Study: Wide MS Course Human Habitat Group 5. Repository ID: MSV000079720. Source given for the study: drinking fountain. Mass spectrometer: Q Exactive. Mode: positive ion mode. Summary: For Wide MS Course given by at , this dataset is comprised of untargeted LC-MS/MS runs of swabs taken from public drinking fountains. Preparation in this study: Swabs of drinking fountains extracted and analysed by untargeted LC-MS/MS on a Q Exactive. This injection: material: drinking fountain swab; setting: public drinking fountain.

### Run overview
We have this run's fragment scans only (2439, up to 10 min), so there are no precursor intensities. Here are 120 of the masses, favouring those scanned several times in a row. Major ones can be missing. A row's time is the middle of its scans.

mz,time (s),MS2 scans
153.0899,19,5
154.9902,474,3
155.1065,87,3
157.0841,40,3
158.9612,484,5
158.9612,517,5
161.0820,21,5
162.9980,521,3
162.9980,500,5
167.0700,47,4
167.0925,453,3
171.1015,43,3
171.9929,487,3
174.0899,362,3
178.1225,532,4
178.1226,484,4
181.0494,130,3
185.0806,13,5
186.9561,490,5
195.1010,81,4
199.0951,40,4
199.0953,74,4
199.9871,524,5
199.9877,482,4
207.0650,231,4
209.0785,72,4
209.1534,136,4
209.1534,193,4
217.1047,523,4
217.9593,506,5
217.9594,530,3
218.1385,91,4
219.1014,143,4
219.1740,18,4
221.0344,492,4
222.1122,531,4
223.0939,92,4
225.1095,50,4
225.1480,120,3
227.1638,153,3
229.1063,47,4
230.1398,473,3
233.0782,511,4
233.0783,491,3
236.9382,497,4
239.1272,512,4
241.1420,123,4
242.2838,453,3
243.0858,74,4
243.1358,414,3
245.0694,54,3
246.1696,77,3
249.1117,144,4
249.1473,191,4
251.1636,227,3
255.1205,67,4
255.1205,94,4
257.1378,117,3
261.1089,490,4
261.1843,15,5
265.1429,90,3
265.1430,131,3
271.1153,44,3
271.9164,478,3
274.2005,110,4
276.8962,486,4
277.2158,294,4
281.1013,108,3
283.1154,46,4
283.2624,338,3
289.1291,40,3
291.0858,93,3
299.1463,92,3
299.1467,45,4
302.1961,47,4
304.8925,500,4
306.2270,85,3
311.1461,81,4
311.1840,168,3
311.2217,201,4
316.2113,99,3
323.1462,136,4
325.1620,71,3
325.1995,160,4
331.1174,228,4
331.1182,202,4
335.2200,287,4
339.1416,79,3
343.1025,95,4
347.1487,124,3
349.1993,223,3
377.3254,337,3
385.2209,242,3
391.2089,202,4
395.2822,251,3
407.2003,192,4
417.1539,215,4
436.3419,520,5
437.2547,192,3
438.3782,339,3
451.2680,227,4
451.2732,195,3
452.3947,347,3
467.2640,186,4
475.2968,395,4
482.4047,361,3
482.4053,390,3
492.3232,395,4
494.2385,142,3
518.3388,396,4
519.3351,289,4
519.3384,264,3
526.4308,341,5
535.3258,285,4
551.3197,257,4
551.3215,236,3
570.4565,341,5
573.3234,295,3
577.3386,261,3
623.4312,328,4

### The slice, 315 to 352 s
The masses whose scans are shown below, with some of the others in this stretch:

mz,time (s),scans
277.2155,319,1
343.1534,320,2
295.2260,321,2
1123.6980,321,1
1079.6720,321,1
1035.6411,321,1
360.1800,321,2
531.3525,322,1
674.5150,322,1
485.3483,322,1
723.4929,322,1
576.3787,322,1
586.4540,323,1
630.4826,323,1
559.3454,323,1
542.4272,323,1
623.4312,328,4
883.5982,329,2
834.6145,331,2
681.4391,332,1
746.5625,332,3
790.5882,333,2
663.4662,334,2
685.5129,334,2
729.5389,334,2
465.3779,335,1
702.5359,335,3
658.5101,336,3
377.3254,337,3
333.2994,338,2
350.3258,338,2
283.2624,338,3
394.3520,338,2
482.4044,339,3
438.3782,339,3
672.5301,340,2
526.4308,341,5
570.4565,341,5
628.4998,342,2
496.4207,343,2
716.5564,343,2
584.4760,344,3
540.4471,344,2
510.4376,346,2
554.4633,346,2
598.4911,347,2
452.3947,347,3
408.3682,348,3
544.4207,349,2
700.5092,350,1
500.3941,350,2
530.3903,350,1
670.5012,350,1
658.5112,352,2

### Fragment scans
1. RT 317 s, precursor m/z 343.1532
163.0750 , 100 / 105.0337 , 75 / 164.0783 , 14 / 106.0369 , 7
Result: Likely Di(propylene glycol) dibenzoate, CC(COCC(C)OC(=O)c1ccccc1)OC(=O)c1ccccc1 or a close isomer (C20H22O5, [M+H]+). Class: Benzene and substituted derivatives.
Ranked candidates for C20H22O5 [M+H]+: Di(propylene glycol) dibenzoate, CC(COCC(C)OC(=O)c1ccccc1)OC(=O)c1ccccc1 0.31 | 2-(2-benzoyloxypropoxy)propyl benzoate, CC(COC(=O)c1ccccc1)OCC(C)OC(=O)c1ccccc1 0.11 | 3-(3-benzoyloxypropoxy)propyl benzoate, O=C(OCCCOCCCOC(=O)c1ccccc1)c1ccccc1 0.10 | 2-(1-benzoyloxypropan-2-yloxy)propyl benzoate, CC(COC(=O)c1ccccc1)OC(C)COC(=O)c1ccccc1 0.09 | none of these 0.39
Peak formulas, by exact mass: 105.0337 C7H5O+ | 163.0750 C10H11O2+ (C10H12O3 lost)

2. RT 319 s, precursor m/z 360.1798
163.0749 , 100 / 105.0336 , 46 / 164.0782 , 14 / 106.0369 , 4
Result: Appears at about the same time as scan 1, and together they fit one molecule, C20H22O5, as [M+H]+ there and [M+NH4]+ here. Tentatively Di(propylene glycol) dibenzoate, CC(COCC(C)OC(=O)c1ccccc1)OC(=O)c1ccccc1 (C20H22O5, [M+NH4]+). Class: Benzene and substituted derivatives.
Ranked candidates for C20H22O5 [M+NH4]+: Di(propylene glycol) dibenzoate, CC(COCC(C)OC(=O)c1ccccc1)OC(=O)c1ccccc1 0.53 | 2-(2-benzoyloxypropoxy)propyl benzoate, CC(COC(=O)c1ccccc1)OCC(C)OC(=O)c1ccccc1 0.14 | 2-(1-benzoyloxypropan-2-yloxy)propyl benzoate, CC(COC(=O)c1ccccc1)OC(C)COC(=O)c1ccccc1 0.06 | 3-(3-benzoyloxypropoxy)propyl benzoate, O=C(OCCCOCCCOC(=O)c1ccccc1)c1ccccc1 0.04 | none of these 0.23
Peak formulas, by exact mass: 105.0336 C7H5O+ | 163.0749 C10H11O2+ (C10H15NO3 lost)

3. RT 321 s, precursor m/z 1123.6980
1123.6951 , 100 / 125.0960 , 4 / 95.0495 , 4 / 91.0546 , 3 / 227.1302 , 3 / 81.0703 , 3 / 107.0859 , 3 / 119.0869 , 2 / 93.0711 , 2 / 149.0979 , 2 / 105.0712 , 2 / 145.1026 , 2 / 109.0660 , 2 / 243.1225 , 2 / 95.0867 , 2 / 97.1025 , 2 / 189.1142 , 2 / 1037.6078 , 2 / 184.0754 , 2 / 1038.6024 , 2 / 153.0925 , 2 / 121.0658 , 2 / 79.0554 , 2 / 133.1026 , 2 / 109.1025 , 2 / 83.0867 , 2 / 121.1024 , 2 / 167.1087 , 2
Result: Fragments with one fitting formula: 107.0859 C8H11+, 95.0495 C6H7O+, 91.0546 C7H7+, 81.0703 C6H9+. No formula scored well. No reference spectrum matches.

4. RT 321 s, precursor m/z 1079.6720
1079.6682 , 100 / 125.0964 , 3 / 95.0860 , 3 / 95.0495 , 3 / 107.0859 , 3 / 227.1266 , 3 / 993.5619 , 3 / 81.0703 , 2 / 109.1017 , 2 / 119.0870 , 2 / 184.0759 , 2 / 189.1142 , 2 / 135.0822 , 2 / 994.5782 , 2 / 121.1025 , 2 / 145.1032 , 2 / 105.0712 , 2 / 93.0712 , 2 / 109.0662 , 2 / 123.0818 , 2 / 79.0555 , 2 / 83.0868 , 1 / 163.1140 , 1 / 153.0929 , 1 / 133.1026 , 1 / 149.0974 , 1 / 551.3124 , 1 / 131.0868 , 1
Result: Fragments with one fitting formula: 109.1017 C8H13+, 107.0859 C8H11+, 95.0860 C7H11+, 95.0495 C6H7O+, 81.0703 C6H9+. No formula scored well. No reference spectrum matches.

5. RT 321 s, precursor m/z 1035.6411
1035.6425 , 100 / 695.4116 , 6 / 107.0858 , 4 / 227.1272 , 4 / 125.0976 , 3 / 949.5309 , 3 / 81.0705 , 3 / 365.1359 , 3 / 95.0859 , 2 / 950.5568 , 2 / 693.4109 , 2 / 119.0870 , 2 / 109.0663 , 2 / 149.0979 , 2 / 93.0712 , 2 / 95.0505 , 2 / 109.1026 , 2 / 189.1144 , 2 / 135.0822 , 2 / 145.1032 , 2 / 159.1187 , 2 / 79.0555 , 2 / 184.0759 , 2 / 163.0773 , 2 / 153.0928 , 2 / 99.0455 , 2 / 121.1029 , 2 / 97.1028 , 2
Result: Fragments with one fitting formula: 107.0858 C8H11+, 95.0859 C7H11+, 81.0705 C6H9+. No formula scored well. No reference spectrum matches.

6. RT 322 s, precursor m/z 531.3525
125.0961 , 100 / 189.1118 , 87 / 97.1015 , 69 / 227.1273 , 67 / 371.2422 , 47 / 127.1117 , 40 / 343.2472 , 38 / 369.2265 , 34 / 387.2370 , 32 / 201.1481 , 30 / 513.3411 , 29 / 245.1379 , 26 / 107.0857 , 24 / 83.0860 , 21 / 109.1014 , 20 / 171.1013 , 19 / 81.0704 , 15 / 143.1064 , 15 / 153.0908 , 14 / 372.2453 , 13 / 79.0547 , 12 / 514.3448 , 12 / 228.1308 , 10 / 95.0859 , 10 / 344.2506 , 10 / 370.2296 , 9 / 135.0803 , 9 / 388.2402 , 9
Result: Tentative composition C28H51O9+.
Peak formulas, by exact mass: 79.0547 C6H7+ | 81.0704 C6H9+ | 83.0860 C6H11+ | 95.0859 C7H11+ | 97.1015 C7H13+ | 107.0857 C8H11+ | 109.1014 C8H13+ | 127.1117 C8H15O+ | 143.1064 C8H15O2+ | 171.1013 C9H15O3+ | 189.1118 C9H17O4+ | 201.1481 C11H21O3+ | 227.1273 C12H19O4+ | 245.1379 C12H21O5+ | 343.2472 C19H35O5+ (C9H16O4 lost) | 369.2265 C20H33O6+ (C8H18O3 lost) | 371.2422 C20H35O6+ (C8H16O3 lost) | 387.2370 C20H35O7+ (C8H16O2 lost) | 513.3411 C28H49O8+ (H2O lost)

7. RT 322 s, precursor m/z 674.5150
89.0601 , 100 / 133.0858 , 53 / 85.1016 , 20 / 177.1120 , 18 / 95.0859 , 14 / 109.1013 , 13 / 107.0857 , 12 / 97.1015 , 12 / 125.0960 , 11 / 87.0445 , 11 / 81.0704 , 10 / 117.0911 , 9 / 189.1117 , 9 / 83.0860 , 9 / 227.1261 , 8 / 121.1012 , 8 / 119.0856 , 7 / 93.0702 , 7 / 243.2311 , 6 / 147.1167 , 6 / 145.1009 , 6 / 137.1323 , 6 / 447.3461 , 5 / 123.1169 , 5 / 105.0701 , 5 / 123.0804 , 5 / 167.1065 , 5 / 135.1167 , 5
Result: Fragments with one fitting formula: 147.1167 C11H15+, 145.1009 C11H13+, 137.1323 C10H17+, 135.1167 C10H15+, 123.1169 C9H15+, 119.0856 C9H11+, 117.0911 C6H13O2+, 109.1013 C8H13+, 107.0857 C8H11+, 105.0701 C8H9+, 97.1015 C7H13+, 95.0859 C7H11+, 93.0702 C7H9+, 89.0601 C4H9O2+, 87.0445 C4H7O2+, 85.1016 C6H13+, 83.0860 C6H11+, 81.0704 C6H9+. No formula scored well. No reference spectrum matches.

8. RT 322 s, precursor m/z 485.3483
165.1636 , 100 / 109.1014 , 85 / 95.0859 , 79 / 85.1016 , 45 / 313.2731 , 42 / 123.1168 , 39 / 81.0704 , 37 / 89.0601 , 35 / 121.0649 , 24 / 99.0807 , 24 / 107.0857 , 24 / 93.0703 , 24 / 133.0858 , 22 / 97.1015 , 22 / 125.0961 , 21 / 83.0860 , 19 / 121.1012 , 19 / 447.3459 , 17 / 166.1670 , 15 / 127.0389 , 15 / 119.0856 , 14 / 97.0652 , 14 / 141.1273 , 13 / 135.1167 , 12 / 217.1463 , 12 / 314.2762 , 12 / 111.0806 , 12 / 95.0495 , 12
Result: Ion C27H49O7+, likely [M+H]+ of C27H48O7; structure open. A better scan would help confirm this.
Ranked candidates for C27H48O7 [M+H]+: CCCCCCCCCc1ccc(OCCOCCOCCOCCOCCOCCO)cc1 0.08 | CCCCCCC(C)(C)c1ccc(OCCOCCOCCOCCOCCOCCO)cc1 0.07 | none of these 0.85
Peak formulas, by exact mass: 81.0704 C6H9+ | 83.0860 C6H11+ | 85.1016 C6H13+ | 93.0703 C7H9+ | 95.0495 C6H7O+ | 95.0859 C7H11+ | 97.0652 C6H9O+ | 97.1015 C7H13+ | 99.0807 C6H11O+ | 107.0857 C8H11+ | 109.1014 C8H13+ | 111.0806 C7H11O+ | 119.0856 C9H11+ | 121.0649 C8H9O+ | 123.1168 C9H15+ | 127.0389 C6H7O3+ | 135.1167 C10H15+ | 141.1273 C9H17O+ | 165.1636 C12H21+ | 313.2731 C19H37O3+ (C8H12O4 lost)

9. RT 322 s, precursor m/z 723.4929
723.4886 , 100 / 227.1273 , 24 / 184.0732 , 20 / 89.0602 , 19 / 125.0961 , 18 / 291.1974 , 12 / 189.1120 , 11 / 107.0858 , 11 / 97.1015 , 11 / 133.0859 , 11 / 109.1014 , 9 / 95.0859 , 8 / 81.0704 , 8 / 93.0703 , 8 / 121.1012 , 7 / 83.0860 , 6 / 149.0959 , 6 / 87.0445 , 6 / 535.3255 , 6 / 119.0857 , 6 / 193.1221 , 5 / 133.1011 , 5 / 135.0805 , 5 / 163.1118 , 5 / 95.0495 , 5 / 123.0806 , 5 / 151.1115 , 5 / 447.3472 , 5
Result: Fragments with one fitting formula: 163.1118 C11H15O+, 151.1115 C10H15O+, 119.0857 C9H11+, 109.1014 C8H13+, 107.0858 C8H11+, 97.1015 C7H13+, 95.0859 C7H11+, 95.0495 C6H7O+, 93.0703 C7H9+, 89.0602 C4H9O2+, 87.0445 C4H7O2+, 83.0860 C6H11+, 81.0704 C6H9+. No formula scored well. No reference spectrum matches.

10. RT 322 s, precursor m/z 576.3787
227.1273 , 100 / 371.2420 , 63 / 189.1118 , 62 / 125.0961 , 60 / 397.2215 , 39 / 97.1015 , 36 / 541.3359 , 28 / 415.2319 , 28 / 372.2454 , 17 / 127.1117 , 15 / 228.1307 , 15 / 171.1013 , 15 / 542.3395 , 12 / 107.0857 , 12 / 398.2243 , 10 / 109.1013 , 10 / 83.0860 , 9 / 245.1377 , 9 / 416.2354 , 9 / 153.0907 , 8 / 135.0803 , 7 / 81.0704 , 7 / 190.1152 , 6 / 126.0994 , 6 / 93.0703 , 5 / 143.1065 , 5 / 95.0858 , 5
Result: Fragments with one fitting formula: 127.1117 C8H15O+, 109.1013 C8H13+, 107.0857 C8H11+, 97.1015 C7H13+, 93.0703 C7H9+, 83.0860 C6H11+, 81.0704 C6H9+. No formula scored well. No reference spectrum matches.

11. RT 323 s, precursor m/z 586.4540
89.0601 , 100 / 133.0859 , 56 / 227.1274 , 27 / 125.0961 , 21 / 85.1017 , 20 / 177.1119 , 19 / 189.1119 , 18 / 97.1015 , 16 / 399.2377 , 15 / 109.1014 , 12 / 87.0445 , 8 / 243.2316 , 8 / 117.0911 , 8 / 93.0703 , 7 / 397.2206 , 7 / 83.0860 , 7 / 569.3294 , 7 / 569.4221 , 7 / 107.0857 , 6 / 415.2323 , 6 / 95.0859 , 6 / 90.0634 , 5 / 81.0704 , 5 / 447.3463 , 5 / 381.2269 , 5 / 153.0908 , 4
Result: Tentative composition C29H64NO10+. A better scan would help confirm this.
Ranked candidates for C29H60O10 [M+NH4]+: CCCCCCCCCCCOCCOCCOCCOCCOCCOCCOCCOCCOCCO 0.27 | none of these 0.73
Peak formulas, by exact mass: 81.0704 C6H9+ | 83.0860 C6H11+ | 85.1017 C6H13+ | 87.0445 C4H7O2+ | 89.0601 C4H9O2+ | 93.0703 C7H9+ | 95.0859 C7H11+ | 97.1015 C7H13+ | 107.0857 C8H11+ | 109.1014 C8H13+ | 117.0911 C6H13O2+ | 177.1119 C8H17O4+ | 189.1119 C9H17O4+ | 227.1274 C12H19O4+ | 243.2316 C15H31O2+

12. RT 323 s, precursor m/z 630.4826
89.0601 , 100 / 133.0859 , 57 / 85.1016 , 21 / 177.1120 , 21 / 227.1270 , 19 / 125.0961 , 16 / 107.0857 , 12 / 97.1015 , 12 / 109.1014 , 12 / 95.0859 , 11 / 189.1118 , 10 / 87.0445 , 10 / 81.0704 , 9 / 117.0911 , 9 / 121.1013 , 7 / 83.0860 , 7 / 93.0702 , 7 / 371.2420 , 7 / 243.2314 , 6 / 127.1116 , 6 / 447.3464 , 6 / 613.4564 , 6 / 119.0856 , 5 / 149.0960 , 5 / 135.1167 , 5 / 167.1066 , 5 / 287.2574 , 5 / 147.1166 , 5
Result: Fragments with one fitting formula: 127.1116 C8H15O+, 119.0856 C9H11+, 117.0911 C6H13O2+, 109.1014 C8H13+, 107.0857 C8H11+, 97.1015 C7H13+, 95.0859 C7H11+, 93.0702 C7H9+, 89.0601 C4H9O2+, 87.0445 C4H7O2+, 85.1016 C6H13+, 83.0860 C6H11+, 81.0704 C6H9+. No formula scored well. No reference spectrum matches.

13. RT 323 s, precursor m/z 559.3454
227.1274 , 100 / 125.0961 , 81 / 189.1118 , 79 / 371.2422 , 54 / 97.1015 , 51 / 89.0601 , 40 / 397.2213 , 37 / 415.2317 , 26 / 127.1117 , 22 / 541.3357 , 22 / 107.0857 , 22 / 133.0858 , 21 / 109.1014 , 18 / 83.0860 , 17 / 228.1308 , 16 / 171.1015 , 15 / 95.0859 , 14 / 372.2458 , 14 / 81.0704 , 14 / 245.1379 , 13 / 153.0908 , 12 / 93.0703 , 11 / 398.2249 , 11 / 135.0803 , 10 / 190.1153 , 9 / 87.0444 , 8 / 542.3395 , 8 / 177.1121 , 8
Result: Tentative composition C29H51O10+.
Peak formulas, by exact mass: 81.0704 C6H9+ | 83.0860 C6H11+ | 87.0444 C4H7O2+ | 89.0601 C4H9O2+ | 93.0703 C7H9+ | 95.0859 C7H11+ | 97.1015 C7H13+ | 107.0857 C8H11+ | 109.1014 C8H13+ | 127.1117 C8H15O+ | 171.1015 C9H15O3+ | 177.1121 C8H17O4+ | 189.1118 C9H17O4+ | 227.1274 C12H19O4+ | 245.1379 C12H21O5+ | 371.2422 C20H35O6+ (C9H16O4 lost) | 397.2213 C21H33O7+ (C8H18O3 lost) | 415.2317 C21H35O8+ (C8H16O2 lost) | 541.3357 C29H49O9+ (H2O lost)

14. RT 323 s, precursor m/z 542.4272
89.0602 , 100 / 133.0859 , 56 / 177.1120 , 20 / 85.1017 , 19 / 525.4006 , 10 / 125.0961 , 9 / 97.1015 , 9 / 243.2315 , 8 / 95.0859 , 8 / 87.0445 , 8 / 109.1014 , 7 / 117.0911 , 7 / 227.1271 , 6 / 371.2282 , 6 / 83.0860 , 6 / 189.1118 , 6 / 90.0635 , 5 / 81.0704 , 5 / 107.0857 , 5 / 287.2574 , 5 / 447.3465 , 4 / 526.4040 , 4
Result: Tentatively CCCCCCCCCCCOCCOCCOCCOCCOCCOCCOCCOCCO or a related isomer (C27H56O9, [M+NH4]+).
Peak formulas, by exact mass: 81.0704 C6H9+ | 83.0860 C6H11+ | 85.1017 C6H13+ | 87.0445 C4H7O2+ | 89.0602 C4H9O2+ | 95.0859 C7H11+ | 97.1015 C7H13+ | 107.0857 C8H11+ | 109.1014 C8H13+ | 117.0911 C6H13O2+ | 177.1120 C8H17O4+ | 189.1118 C9H17O4+ | 227.1271 C12H19O4+ | 243.2315 C15H31O2+ | 287.2574 C17H35O3+ | 371.2282 C16H35O9+ (C11H25N lost) | 525.4006 C27H57O9+ (NH3 lost)

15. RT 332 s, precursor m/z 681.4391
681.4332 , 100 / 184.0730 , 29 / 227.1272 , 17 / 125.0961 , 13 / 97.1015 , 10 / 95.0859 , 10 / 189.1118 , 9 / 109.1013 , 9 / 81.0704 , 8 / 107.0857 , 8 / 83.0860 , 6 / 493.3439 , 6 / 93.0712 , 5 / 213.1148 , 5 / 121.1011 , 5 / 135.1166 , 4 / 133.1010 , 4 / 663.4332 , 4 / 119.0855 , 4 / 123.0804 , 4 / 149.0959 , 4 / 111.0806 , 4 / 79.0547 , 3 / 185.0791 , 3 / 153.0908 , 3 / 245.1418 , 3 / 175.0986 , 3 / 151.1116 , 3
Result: Fragments with one fitting formula: 151.1116 C10H15O+, 135.1166 C10H15+, 119.0855 C9H11+, 111.0806 C7H11O+, 109.1013 C8H13+, 107.0857 C8H11+, 97.1015 C7H13+, 95.0859 C7H11+, 83.0860 C6H11+, 81.0704 C6H9+, 79.0547 C6H7+. No formula scored well. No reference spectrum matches.

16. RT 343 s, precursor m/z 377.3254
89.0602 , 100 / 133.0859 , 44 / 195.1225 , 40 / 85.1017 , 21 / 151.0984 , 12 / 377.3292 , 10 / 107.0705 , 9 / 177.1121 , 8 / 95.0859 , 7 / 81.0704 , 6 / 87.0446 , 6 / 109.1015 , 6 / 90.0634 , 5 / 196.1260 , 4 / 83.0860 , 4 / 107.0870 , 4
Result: Tentatively 2-[2-[2-(2-tridecoxyethoxy)ethoxy]ethoxy]ethanol, CCCCCCCCCCCCCOCCOCCOCCOCCO or a related isomer (C21H44O5, [M+H]+).
Peak formulas, by exact mass: 81.0704 C6H9+ | 83.0860 C6H11+ | 85.1017 C6H13+ | 87.0446 C4H7O2+ | 95.0859 C7H11+ | 107.0705 C4H11O3+ | 109.1015 C8H13+ | 195.1225 C8H19O5+ (C13H26 lost) | 377.3292 C21H45O5+ precursor

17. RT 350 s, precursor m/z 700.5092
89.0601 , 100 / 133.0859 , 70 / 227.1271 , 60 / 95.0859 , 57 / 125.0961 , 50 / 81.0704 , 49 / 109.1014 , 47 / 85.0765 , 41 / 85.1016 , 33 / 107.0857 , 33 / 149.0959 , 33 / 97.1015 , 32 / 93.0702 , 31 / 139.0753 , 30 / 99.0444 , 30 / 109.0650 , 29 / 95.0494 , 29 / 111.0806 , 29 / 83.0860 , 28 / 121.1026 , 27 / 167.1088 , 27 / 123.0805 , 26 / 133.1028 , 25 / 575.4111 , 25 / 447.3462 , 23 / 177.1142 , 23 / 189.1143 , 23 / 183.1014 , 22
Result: Fragments with one fitting formula: 111.0806 C7H11O+, 109.1014 C8H13+, 109.0650 C7H9O+, 107.0857 C8H11+, 99.0444 C5H7O2+, 97.1015 C7H13+, 95.0859 C7H11+, 95.0494 C6H7O+, 93.0702 C7H9+, 89.0601 C4H9O2+, 85.1016 C6H13+, 85.0765 C4H9N2+, 83.0860 C6H11+, 81.0704 C6H9+. No formula scored well. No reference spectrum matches.

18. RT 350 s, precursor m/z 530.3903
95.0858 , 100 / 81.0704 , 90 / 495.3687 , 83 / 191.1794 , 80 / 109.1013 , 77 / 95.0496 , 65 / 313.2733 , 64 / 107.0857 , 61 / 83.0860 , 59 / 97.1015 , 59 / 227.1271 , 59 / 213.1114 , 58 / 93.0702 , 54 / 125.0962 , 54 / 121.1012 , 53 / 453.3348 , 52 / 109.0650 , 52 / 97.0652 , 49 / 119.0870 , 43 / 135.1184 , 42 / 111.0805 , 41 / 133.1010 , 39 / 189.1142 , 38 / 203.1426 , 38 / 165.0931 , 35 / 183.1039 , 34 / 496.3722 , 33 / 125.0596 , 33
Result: Fragments with one fitting formula: 125.0596 C7H9O2+, 111.0805 C7H11O+, 109.1013 C8H13+, 109.0650 C7H9O+, 107.0857 C8H11+, 97.1015 C7H13+, 97.0652 C6H9O+, 95.0858 C7H11+, 95.0496 C6H7O+, 93.0702 C7H9+, 83.0860 C6H11+, 81.0704 C6H9+. No formula scored well. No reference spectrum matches.

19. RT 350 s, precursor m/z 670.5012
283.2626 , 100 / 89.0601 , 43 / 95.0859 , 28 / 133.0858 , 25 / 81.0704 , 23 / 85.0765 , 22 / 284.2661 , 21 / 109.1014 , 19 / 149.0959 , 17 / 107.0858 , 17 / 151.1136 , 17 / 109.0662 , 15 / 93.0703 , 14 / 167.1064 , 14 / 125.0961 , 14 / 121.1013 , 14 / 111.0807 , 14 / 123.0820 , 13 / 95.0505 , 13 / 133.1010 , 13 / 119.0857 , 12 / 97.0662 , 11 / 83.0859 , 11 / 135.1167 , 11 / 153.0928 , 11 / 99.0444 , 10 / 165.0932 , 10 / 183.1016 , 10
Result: Fragments with one fitting formula: 135.1167 C10H15+, 119.0857 C9H11+, 111.0807 C7H11O+, 109.1014 C8H13+, 107.0858 C8H11+, 99.0444 C5H7O2+, 95.0859 C7H11+, 93.0703 C7H9+, 89.0601 C4H9O2+, 85.0765 C4H9N2+, 83.0859 C6H11+, 81.0704 C6H9+. No formula scored well. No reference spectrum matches.

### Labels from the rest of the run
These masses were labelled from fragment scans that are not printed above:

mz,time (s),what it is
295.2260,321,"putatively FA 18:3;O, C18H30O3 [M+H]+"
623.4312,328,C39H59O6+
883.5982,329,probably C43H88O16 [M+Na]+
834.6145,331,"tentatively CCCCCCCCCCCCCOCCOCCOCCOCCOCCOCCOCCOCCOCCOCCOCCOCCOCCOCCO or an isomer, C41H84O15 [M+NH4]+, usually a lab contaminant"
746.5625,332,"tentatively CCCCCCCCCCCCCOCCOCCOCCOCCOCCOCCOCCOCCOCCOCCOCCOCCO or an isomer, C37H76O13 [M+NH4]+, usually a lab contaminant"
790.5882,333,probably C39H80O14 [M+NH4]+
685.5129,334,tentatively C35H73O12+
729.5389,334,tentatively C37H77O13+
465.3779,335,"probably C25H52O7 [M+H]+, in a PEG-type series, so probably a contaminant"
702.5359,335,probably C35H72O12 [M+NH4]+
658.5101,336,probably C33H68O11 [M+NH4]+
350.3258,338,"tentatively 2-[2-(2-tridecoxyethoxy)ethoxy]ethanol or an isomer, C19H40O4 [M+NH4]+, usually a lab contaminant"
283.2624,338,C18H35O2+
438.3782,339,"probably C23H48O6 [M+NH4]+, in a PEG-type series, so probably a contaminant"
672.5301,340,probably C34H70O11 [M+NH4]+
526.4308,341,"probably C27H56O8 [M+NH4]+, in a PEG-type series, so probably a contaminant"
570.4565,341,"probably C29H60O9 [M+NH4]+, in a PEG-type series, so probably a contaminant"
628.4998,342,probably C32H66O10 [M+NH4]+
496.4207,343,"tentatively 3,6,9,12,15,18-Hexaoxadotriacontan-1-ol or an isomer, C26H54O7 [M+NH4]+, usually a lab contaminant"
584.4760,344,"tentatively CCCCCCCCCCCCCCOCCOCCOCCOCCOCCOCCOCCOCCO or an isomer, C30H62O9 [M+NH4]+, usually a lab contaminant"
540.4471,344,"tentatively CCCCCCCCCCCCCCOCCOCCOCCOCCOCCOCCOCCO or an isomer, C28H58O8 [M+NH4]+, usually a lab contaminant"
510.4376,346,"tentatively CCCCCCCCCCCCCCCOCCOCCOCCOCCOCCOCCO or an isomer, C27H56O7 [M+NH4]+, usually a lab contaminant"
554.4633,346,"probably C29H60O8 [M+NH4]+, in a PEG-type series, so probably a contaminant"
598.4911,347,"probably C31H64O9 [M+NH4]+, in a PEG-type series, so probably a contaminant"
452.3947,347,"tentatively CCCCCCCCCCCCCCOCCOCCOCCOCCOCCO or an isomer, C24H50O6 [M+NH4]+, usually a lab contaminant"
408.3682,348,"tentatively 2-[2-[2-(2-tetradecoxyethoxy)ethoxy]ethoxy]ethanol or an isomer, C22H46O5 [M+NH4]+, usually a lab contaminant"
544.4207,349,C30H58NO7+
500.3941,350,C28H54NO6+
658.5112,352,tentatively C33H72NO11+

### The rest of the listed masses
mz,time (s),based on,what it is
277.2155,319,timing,probably [M+H-H2O]+ of the molecule that gives 295.2260 (putatively FA 18:3;O)
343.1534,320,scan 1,"likely Di(propylene glycol) dibenzoate or an isomer, C20H22O5 [M+H]+, usually a lab contaminant"
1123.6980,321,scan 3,unlabelled
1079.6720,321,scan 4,unlabelled
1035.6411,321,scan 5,unlabelled
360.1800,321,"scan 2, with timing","probably [M+NH4]+ of the molecule that gives 343.1534 (likely Di(propylene glycol) dibenzoate or an isomer), usually a lab contaminant"
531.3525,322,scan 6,tentatively C28H51O9+
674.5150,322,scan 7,unlabelled
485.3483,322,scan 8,probably C27H48O7 [M+H]+
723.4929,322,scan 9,unlabelled
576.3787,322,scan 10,unlabelled
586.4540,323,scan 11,tentatively C29H64NO10+
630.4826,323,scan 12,unlabelled
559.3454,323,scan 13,tentatively C29H51O10+
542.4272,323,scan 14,"tentatively CCCCCCCCCCCOCCOCCOCCOCCOCCOCCOCCOCCO or an isomer, C27H56O9 [M+NH4]+, usually a lab contaminant"
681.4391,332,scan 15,unlabelled
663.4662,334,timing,probably [M+Na]+ of the molecule that gives 658.5101 (C33H68O11)
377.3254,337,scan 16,"tentatively 2-[2-[2-(2-tridecoxyethoxy)ethoxy]ethoxy]ethanol or an isomer, C21H44O5 [M+H]+, usually a lab contaminant"
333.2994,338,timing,"probably [M+H]+ of the molecule that gives 350.3258 (tentatively 2-[2-(2-tridecoxyethoxy)ethoxy]ethanol or an isomer), usually a lab contaminant"
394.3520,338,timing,"probably [M+NH4]+ of the molecule that gives 377.3254 (C21H44O5), usually a lab contaminant"
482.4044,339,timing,"probably [M+NH4]+ of the molecule that gives 465.3779 (C25H52O7), in a PEG-type series, so probably a contaminant"
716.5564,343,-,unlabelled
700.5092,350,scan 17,unlabelled
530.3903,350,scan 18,unlabelled
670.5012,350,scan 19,unlabelled

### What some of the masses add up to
- At 320 s, 2 masses probably come from one molecule, likely Di(propylene glycol) dibenzoate or an isomer (C20H22O5), usually a lab contaminant: 343.1534 [M+H]+ and 360.1800 [M+NH4]+.
- At 321 s, 2 masses probably come from one molecule, putatively FA 18:3;O (C18H30O3): 295.2260 [M+H]+ and 277.2155 [M+H-H2O]+.
- At 335 s, 2 masses probably come from one molecule, C25H52O7, in a PEG-type series, so probably a contaminant: 465.3779 [M+H]+ and 482.4044 [M+NH4]+.
- At 336 s, 2 masses probably come from one molecule, C33H68O11: 658.5101 [M+NH4]+ and 663.4662 [M+Na]+.
- At 337 s, 2 masses probably come from one molecule, tentatively 2-[2-[2-(2-tridecoxyethoxy)ethoxy]ethoxy]ethanol or an isomer (C21H44O5), usually a lab contaminant: 377.3254 [M+H]+ and 394.3520 [M+NH4]+.
- At 338 s, 2 masses probably come from one molecule, tentatively 2-[2-(2-tridecoxyethoxy)ethoxy]ethanol or an isomer (C19H40O4), usually a lab contaminant: 350.3258 [M+NH4]+ and 333.2994 [M+H]+.